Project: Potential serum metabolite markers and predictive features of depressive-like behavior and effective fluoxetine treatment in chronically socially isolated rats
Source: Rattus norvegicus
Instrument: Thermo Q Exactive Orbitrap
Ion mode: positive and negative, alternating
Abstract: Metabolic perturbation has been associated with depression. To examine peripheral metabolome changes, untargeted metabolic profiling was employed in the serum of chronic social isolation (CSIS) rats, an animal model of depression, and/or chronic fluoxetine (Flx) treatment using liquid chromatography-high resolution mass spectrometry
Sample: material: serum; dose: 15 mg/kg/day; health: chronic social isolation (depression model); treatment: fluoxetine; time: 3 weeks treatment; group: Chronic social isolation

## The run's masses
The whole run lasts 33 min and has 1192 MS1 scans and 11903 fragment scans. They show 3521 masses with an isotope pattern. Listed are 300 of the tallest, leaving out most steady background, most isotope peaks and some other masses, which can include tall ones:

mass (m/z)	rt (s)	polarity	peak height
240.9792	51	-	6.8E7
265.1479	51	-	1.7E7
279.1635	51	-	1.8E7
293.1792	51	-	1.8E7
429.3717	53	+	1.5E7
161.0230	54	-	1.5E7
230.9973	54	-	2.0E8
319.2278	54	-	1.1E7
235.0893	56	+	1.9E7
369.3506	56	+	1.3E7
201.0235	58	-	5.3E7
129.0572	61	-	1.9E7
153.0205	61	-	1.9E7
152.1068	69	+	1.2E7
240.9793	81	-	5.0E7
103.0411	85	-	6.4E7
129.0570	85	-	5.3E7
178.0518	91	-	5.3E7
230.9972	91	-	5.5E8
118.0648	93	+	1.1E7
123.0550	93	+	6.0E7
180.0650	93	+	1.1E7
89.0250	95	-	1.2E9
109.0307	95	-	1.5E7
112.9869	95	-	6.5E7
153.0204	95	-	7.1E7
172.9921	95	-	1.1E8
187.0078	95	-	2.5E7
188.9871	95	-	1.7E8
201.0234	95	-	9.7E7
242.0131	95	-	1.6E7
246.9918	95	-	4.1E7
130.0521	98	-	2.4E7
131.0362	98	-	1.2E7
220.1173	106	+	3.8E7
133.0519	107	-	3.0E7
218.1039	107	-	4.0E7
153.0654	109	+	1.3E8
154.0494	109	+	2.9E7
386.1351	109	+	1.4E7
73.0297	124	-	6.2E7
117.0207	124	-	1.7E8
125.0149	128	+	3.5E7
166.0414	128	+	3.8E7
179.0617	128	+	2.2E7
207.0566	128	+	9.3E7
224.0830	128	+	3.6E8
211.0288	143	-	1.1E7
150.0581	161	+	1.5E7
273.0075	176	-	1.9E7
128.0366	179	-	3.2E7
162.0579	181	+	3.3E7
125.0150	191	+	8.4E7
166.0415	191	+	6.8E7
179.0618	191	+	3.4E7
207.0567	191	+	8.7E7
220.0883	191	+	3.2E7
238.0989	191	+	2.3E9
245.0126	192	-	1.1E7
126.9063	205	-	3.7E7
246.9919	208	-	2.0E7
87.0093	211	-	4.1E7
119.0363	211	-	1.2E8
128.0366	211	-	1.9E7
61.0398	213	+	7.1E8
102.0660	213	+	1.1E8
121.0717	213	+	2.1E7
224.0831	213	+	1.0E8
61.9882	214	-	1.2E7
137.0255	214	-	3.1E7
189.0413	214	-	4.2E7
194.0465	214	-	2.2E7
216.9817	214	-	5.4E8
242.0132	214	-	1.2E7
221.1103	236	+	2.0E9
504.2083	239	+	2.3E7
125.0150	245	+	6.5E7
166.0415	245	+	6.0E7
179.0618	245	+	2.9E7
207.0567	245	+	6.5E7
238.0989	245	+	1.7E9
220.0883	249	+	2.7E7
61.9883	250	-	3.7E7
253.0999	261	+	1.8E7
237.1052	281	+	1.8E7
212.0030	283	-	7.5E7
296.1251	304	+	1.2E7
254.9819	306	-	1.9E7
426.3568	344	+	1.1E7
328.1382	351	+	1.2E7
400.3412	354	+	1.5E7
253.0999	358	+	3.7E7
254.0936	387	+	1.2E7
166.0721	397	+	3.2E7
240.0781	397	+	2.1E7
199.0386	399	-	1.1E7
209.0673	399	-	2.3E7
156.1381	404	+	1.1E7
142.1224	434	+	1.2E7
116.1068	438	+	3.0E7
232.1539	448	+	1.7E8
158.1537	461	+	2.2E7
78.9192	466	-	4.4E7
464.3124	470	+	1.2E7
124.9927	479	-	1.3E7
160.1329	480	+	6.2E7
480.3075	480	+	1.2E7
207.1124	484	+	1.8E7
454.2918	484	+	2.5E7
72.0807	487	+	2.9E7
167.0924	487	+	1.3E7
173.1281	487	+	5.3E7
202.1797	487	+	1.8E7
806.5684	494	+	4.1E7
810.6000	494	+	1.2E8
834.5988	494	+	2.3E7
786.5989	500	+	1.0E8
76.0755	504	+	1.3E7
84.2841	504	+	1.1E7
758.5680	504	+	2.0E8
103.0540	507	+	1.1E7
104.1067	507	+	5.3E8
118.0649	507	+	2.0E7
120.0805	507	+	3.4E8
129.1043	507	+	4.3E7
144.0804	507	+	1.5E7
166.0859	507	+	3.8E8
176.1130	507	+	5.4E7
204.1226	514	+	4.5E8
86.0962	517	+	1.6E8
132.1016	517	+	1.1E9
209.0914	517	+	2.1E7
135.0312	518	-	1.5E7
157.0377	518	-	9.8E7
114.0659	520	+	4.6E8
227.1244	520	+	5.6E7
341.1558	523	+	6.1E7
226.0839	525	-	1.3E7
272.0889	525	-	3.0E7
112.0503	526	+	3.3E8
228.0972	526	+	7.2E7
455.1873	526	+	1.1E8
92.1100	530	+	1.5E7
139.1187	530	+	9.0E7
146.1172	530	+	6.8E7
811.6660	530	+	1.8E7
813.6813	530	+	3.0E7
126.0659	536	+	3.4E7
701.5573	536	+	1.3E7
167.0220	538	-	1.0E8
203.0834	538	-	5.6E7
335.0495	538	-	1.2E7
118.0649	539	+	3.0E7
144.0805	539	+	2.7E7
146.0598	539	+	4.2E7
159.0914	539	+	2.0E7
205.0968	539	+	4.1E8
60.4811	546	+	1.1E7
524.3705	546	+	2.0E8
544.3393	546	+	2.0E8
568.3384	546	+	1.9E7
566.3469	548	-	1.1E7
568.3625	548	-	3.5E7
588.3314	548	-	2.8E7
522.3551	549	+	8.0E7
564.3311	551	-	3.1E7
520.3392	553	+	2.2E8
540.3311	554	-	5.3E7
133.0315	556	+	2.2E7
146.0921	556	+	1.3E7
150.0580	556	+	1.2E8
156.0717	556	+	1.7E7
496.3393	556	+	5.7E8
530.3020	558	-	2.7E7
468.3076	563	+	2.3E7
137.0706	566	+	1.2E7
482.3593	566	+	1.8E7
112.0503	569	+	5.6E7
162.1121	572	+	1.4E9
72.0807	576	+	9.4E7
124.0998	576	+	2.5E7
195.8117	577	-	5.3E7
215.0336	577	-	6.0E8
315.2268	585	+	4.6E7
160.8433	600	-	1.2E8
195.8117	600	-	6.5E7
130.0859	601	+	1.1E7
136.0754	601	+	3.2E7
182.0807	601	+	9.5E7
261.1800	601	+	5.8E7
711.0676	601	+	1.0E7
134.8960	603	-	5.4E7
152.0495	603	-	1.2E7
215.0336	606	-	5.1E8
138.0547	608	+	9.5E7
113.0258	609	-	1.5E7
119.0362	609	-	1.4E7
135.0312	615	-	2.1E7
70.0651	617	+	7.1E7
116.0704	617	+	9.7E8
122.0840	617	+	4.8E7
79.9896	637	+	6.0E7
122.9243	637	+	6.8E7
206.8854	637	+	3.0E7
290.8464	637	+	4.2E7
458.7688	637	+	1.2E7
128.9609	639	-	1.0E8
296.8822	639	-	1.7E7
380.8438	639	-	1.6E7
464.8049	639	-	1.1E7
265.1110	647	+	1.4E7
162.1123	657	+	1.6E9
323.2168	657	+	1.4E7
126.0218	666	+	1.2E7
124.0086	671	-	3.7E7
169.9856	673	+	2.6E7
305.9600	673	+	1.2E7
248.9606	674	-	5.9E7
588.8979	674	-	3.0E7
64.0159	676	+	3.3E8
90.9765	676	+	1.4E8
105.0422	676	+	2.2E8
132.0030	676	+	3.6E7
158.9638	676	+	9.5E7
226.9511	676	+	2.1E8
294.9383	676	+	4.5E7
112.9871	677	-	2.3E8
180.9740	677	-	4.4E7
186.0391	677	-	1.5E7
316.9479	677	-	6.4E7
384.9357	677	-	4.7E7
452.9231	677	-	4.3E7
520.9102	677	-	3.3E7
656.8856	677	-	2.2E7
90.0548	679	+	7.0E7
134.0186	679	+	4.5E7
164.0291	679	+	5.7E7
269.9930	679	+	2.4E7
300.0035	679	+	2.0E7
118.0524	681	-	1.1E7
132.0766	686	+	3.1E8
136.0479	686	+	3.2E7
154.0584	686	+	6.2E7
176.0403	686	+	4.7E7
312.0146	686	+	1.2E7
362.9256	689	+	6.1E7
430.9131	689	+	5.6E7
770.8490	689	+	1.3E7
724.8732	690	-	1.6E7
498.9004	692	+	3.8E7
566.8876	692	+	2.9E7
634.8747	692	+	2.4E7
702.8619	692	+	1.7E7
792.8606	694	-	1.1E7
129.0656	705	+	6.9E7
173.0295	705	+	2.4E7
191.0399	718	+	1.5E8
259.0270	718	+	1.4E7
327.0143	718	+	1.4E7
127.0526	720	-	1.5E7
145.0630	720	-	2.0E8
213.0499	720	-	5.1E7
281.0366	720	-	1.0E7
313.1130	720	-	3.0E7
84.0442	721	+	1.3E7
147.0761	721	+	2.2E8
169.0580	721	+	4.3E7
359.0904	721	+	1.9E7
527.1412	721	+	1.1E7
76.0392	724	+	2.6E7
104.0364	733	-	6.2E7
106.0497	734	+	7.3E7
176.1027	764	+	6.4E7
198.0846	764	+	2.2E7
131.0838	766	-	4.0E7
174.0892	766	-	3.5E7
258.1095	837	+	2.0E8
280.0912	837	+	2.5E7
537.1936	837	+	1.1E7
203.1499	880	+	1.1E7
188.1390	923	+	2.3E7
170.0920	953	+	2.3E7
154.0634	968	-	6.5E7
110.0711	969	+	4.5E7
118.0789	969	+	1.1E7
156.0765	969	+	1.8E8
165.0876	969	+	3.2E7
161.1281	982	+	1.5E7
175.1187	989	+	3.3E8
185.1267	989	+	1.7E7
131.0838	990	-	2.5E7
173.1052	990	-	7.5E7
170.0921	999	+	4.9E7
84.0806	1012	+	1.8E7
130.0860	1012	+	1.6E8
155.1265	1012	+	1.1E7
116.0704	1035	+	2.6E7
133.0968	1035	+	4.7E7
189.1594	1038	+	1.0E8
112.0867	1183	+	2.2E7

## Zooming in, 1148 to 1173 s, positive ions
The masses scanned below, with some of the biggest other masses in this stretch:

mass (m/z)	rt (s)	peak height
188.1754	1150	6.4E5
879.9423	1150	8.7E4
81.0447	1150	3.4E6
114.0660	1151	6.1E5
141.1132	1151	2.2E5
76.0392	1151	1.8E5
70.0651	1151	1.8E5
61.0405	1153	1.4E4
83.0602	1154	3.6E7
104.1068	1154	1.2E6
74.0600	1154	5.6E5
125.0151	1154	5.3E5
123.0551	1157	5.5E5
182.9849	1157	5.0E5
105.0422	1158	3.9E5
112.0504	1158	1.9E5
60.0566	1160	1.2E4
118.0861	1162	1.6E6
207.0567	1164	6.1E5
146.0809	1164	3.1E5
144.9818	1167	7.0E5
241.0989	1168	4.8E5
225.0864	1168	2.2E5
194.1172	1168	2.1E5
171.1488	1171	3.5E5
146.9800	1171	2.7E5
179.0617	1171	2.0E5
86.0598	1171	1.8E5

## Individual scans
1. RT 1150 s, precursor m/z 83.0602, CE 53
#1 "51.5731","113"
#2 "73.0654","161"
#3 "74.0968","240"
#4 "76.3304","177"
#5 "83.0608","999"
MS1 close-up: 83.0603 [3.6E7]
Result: Ion formula C4H7N2+; adduct and structure open. This scan alone may not settle the call.

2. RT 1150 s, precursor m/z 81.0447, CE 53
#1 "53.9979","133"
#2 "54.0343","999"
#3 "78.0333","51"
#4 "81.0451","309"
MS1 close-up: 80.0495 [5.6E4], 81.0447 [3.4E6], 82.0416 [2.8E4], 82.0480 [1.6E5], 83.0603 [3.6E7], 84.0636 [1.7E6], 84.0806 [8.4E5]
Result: Ion C4H5N2+, likely [M+H]+ of C4H4N2; structure open. Estimated probability 0.77.
Structure candidates for C4H4N2 [M+H]+, most likely first:
  Pyrimidine, c1cncnc1 37%
  Pyrazine, c1cnccn1 27%
  Pyridazine, c1ccnnc1 9%
  none of these 27%
Fragment ions:
  54.0343: C3H4N+ loss of HCN
  81.0451: C4H5N2+ (precursor)

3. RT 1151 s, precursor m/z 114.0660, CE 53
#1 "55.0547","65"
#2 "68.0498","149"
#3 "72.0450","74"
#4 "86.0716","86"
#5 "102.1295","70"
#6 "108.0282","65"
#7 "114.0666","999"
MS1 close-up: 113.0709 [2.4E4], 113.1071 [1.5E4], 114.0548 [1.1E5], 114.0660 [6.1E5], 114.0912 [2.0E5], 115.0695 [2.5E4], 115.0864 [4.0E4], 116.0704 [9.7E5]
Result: Ion C4H8N3O+, likely [M+H]+ of C4H7N3O; structure open.

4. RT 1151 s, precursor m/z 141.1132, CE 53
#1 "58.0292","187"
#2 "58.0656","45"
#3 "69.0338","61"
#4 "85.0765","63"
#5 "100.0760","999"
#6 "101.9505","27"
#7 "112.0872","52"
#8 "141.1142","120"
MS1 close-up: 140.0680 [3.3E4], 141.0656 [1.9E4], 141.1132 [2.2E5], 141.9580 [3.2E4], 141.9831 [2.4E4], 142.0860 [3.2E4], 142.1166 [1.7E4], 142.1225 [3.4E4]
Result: Ion formula C6H13N4+; adduct and structure open. Much of the strong signal is not assigned to this ion.

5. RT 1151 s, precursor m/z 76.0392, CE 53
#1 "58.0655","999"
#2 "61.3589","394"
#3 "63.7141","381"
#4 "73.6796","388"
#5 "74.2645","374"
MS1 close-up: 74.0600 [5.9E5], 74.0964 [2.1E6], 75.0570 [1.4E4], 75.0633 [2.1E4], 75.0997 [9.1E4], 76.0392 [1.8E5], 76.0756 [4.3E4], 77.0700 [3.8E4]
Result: Best ion formula, uncertain: C2H6NO2+. This scan alone may not settle the call. Much of the strong signal is not assigned to this ion.

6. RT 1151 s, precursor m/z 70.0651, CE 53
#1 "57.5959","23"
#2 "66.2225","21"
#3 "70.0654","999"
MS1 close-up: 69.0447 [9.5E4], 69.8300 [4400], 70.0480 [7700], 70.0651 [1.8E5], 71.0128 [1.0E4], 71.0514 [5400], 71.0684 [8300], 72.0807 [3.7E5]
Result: Best ion formula, uncertain: C4H8N+. May be an in-source fragment.

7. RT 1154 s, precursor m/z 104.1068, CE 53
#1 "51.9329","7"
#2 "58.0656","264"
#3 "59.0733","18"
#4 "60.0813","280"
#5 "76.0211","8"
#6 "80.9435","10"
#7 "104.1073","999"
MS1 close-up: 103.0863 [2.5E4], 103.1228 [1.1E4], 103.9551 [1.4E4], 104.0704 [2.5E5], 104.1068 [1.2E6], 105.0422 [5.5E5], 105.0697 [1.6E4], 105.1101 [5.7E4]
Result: [M]+ of C5H14NO; best candidate, uncertain: Choline, C[N+](C)(C)CCO. Estimated probability 0.59.
Structure candidates for C5H14NO [M]+, most likely first:
  Choline, C[N+](C)(C)CCO 59%
  none of these 41%
Fragment ions:
  58.0656: C3H8N+ loss of C2H6O
  60.0813: C3H10N+ loss of C2H4O
  104.1073: C5H14NO+ (precursor)

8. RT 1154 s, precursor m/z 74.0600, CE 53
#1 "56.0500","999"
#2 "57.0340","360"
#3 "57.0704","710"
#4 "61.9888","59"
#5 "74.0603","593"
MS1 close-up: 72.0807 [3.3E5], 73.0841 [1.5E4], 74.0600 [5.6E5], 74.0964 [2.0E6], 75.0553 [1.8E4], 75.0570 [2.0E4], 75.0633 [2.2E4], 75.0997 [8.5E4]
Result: Ion C3H8NO+, likely [M+H]+ of C3H7NO; structure open. Estimated probability 0.90. The spectrum may be mixed.
Structure candidates for C3H7NO [M+H]+, most likely first:
  Aminoacetone, CC(=O)CN 51%
  none of these 49%
Fragment ions:
  56.0500: C3H6N+ loss of H2O
  57.0340: C3H5O+ loss of NH3
  74.0603: C3H8NO+ (precursor)

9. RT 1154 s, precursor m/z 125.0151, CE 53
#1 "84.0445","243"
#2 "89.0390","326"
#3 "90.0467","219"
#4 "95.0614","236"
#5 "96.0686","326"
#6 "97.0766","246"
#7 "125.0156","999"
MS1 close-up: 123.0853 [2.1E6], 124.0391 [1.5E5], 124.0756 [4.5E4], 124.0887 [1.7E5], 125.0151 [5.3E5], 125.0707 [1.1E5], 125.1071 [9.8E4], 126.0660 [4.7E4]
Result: Ion formula C7H6Cl+; adduct and structure open. This scan alone may not settle the call.

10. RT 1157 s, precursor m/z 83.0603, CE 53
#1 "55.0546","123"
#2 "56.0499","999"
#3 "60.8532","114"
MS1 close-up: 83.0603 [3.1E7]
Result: Ion C4H7N2+, likely [M+H]+ of C4H6N2; structure open. Estimated probability 0.90. Likely class: Azoles. This scan alone may not settle the call.
Structure candidates for C4H6N2 [M+H]+, most likely first:
  Fomepizole, Cc1cn[nH]c1 47%
  4-methylimidazole, Cc1cnc[nH]1 5%
  N-methylpyrazole, Cn1cccn1 3%
  none of these 45%
Fragment ions:
  56.0499: C3H6N+ loss of HCN

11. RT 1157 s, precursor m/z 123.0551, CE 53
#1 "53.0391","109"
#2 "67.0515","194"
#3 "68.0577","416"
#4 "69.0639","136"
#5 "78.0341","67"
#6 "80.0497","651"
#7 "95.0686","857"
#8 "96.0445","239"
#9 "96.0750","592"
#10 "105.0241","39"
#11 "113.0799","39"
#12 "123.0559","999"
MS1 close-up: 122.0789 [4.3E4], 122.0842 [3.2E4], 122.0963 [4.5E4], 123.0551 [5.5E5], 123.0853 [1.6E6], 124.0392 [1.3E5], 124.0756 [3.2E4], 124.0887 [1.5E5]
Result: Ion formula C6H7N2O+; adduct and structure open. The spectrum may be mixed.

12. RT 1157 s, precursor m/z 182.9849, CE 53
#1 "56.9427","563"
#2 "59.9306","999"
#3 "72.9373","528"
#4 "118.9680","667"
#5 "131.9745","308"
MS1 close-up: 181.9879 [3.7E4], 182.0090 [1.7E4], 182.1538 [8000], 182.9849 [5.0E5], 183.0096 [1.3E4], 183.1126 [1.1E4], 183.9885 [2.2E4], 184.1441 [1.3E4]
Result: Likely inorganic or metal-containing ion. Estimated probability 0.80.

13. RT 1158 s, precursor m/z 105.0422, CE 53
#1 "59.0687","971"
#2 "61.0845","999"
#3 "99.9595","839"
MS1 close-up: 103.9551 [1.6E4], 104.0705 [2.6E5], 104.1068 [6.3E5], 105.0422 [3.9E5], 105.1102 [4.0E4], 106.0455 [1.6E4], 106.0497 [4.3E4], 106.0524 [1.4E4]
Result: Best ion formula, uncertain: C4H6N2Na+. This ion alone may not settle the call.

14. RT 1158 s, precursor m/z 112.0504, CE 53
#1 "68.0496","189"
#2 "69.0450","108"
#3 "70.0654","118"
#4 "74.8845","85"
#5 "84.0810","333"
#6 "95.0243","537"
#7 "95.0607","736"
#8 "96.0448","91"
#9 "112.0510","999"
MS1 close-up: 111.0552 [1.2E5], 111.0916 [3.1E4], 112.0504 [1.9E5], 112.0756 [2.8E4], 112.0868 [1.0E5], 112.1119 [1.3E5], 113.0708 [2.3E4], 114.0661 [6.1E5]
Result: Ion formula C4H6N3O+; adduct and structure open. The spectrum may be mixed.

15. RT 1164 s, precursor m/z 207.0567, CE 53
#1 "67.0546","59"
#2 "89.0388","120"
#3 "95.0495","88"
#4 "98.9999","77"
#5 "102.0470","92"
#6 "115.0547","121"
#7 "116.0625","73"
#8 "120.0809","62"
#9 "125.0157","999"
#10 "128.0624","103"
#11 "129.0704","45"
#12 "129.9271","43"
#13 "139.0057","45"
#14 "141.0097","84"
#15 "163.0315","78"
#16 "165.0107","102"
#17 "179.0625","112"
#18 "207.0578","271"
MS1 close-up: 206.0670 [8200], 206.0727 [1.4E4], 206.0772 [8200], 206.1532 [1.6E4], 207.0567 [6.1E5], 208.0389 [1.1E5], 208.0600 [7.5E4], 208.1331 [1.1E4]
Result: Ion formula C12H12ClO+; adduct and structure open. Estimated probability 0.99.
Structure candidates for C12H13ClO2 [M+H-H2O]+, most likely first:
  2-(2-chlorophenyl)-2-hydroxycyclohexan-1-one, O=C1CCCCC1(O)c1ccccc1Cl 15%
  none of these 85%
Fragment ions:
  67.0546: C5H7+
  89.0388: C7H5+
  95.0495: C6H7O+
  98.9999: C5H4Cl+
  115.0547: C9H7+ loss of C3H5ClO
  125.0157: C7H6Cl+ loss of C5H6O
  128.0624: C10H8+•
  129.0704: C10H9+ loss of C2H3ClO
  141.0097: C7H6ClO+ loss of C5H6
  163.0315: C10H8Cl+ loss of C2H4O
  165.0107: C9H6ClO+ loss of C3H6
  179.0625: C11H12Cl+ loss of CO
  207.0578: C12H12ClO+ (precursor)

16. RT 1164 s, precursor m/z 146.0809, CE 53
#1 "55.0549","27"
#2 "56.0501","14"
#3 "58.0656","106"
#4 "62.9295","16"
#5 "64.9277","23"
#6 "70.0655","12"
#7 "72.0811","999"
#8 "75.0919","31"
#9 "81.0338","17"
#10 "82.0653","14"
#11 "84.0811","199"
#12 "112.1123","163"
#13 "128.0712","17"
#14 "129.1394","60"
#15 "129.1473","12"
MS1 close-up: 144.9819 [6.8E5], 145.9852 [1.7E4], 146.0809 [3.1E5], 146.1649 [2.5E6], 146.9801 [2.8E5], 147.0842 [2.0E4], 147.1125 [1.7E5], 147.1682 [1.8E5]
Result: Ion C6H12NO3+, likely [M+H]+ of C6H11NO3; structure open. Estimated probability 0.96.
Fragment ions:
  58.0656: C3H8N+ loss of C3H4O3
  72.0811: C4H10N+ loss of C2H2O3
  84.0811: C5H10N+ loss of CH2O3

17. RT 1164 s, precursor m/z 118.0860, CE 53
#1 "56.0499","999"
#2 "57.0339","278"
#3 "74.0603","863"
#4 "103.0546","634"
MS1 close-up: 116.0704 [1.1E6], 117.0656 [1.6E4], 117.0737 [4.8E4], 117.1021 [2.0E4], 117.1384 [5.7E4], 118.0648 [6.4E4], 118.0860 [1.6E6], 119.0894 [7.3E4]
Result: Ion formula C5H12NO2+; adduct and structure open. Estimated probability 0.99.
Fragment ions:
  56.0499: C3H6N+ loss of C2H6O2
  57.0339: C3H5O+ loss of C2H7NO
  74.0603: C3H8NO+ loss of C2H4O

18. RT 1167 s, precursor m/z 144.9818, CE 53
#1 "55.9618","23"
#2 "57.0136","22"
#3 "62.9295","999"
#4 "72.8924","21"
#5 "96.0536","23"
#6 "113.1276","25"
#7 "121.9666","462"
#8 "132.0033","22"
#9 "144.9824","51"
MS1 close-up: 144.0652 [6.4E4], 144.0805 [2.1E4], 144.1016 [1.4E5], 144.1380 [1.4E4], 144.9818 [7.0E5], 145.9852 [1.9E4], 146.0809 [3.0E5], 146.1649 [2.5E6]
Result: Likely inorganic or metal-containing ion. Estimated probability 0.65.

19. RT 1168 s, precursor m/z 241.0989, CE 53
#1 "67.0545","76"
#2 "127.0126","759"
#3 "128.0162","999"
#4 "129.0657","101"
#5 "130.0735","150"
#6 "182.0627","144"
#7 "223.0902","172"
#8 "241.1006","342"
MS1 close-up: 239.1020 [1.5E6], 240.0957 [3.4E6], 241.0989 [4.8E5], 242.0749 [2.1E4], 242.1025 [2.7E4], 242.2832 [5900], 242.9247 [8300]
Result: Losses from the precursor: H2O to 223.0902.

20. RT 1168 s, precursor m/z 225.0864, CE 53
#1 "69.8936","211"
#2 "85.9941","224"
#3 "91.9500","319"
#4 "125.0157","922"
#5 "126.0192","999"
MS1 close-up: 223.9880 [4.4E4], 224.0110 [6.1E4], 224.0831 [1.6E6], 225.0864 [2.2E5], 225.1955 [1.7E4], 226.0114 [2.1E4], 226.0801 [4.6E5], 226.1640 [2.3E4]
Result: Best ion formula, uncertain: C10H13N2O4+. Much of the strong signal is not assigned to this ion.

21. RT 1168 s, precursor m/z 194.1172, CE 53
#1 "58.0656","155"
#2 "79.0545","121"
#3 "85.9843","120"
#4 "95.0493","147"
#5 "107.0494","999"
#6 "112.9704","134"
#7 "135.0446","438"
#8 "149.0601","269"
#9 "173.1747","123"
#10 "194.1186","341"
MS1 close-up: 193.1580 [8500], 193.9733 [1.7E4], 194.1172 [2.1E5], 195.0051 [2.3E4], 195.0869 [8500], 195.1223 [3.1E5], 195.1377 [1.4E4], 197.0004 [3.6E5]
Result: Losses from the precursor: C2H7N to 149.0601, C3H9N to 135.0446.

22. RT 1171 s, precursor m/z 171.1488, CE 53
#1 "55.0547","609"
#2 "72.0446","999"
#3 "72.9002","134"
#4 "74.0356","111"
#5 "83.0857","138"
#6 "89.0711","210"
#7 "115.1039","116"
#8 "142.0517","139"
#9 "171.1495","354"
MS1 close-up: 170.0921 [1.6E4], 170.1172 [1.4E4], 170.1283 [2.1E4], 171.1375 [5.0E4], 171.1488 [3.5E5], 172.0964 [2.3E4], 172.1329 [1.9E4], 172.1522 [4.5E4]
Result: [M+H]+ of C9H18N2O; best candidate, uncertain: 3-Cyclohexyl-1,1-dimethylurea, CN(C)C(=O)NC1CCCCC1. Estimated probability 0.51.
Structure candidates for C9H18N2O [M+H]+, most likely first:
  3-Cyclohexyl-1,1-dimethylurea, CN(C)C(=O)NC1CCCCC1 51%
  none of these 49%
Fragment ions:
  55.0547: C4H7+
  72.0446: C3H6NO+ loss of C6H13N
  83.0857: C6H11+ loss of C3H8N2O
  89.0711: C3H9N2O+ loss of C6H10
  171.1495: C9H19N2O+ (precursor)

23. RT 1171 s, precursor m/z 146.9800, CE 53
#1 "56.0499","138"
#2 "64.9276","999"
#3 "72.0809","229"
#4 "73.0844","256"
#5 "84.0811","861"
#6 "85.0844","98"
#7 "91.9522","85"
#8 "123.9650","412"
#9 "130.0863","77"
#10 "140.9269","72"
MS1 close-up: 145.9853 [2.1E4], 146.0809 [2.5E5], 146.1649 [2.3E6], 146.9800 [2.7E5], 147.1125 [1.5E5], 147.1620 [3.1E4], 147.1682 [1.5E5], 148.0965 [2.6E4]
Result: No confident match or formula. The spectrum may be mixed.

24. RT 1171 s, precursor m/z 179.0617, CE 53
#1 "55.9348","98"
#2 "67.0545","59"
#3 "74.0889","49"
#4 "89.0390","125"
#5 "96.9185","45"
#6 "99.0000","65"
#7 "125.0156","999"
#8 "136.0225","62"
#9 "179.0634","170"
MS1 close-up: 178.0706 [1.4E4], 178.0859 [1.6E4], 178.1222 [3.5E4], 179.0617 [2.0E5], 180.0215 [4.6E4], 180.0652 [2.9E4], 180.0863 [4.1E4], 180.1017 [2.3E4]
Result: Best ion formula, uncertain: C11H12Cl+. Estimated probability 0.69.
Fragment ions:
  67.0545: C5H7+
  89.0390: C7H5+ loss of C4H7Cl
  99.0000: C5H4Cl+ loss of C6H8
  125.0156: C7H6Cl+ loss of C4H6
  179.0634: C11H12Cl+ (precursor)

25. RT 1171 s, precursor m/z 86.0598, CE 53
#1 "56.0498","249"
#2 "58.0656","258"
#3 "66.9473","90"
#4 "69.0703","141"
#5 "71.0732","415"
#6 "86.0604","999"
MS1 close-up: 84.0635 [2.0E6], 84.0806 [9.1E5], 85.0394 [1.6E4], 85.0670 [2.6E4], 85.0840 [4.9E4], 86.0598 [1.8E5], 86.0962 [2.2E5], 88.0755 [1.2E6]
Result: Ion C4H8NO+, likely [M+H]+ of C4H7NO; structure open. The spectrum may be mixed.

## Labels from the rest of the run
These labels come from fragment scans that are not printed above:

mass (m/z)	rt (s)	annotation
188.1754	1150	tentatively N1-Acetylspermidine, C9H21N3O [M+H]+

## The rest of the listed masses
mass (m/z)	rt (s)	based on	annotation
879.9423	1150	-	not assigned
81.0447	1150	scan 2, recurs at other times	probably C4H4N2 [M+H]+ (perhaps background, or a peak's tail)
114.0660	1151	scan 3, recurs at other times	probably C4H7N3O [M+H]+ (perhaps background, or a peak's tail)
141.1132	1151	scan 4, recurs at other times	probably C6H13N4+ (the spectrum may be mixed) (perhaps background, or a peak's tail)
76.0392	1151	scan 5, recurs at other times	tentatively C2H6NO2+ (the spectrum may be mixed) (perhaps background, or a peak's tail)
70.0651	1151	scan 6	tentatively C4H8N+
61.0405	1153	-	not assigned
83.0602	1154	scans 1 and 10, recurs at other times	probably C4H6N2 [M+H]+ (perhaps background, or a peak's tail)
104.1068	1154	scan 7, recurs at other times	tentatively Choline, C5H14NO [M]+ (perhaps background, or a peak's tail)
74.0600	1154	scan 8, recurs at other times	probably C3H7NO [M+H]+ (the spectrum may be mixed) (perhaps background, or a peak's tail)
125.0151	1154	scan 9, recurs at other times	probably C7H6Cl+ (perhaps background, or a peak's tail)
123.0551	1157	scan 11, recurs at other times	probably C6H7N2O+ (the spectrum may be mixed) (perhaps background, or a peak's tail)
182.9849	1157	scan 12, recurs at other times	probably an inorganic or metal-containing ion (perhaps background, or a peak's tail)
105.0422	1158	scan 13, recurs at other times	tentatively C4H6N2Na+ (perhaps background, or a peak's tail)
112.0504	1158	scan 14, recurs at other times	probably C4H6N3O+ (the spectrum may be mixed) (perhaps background, or a peak's tail)
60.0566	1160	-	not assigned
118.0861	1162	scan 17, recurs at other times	C5H12NO2+ (perhaps background, or a peak's tail)
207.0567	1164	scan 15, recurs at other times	C12H12ClO+ (perhaps background, or a peak's tail)
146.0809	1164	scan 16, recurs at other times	probably C6H11NO3 [M+H]+ (perhaps background, or a peak's tail)
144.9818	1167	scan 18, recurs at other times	probably an inorganic or metal-containing ion (perhaps background, or a peak's tail)
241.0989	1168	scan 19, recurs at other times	not assigned (perhaps background, or a peak's tail)
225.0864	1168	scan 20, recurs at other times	tentatively C10H13N2O4+ (the spectrum may be mixed) (perhaps background, or a peak's tail)
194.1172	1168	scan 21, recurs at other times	not assigned (perhaps background, or a peak's tail)
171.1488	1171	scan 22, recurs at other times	tentatively 3-Cyclohexyl-1,1-dimethylurea, C9H18N2O [M+H]+ (perhaps background, or a peak's tail)
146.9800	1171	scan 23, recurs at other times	not assigned (perhaps background, or a peak's tail)
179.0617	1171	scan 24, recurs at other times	tentatively C11H12Cl+ (perhaps background, or a peak's tail)
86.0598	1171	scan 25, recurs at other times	probably C4H7NO [M+H]+ (the spectrum may be mixed) (perhaps background, or a peak's tail)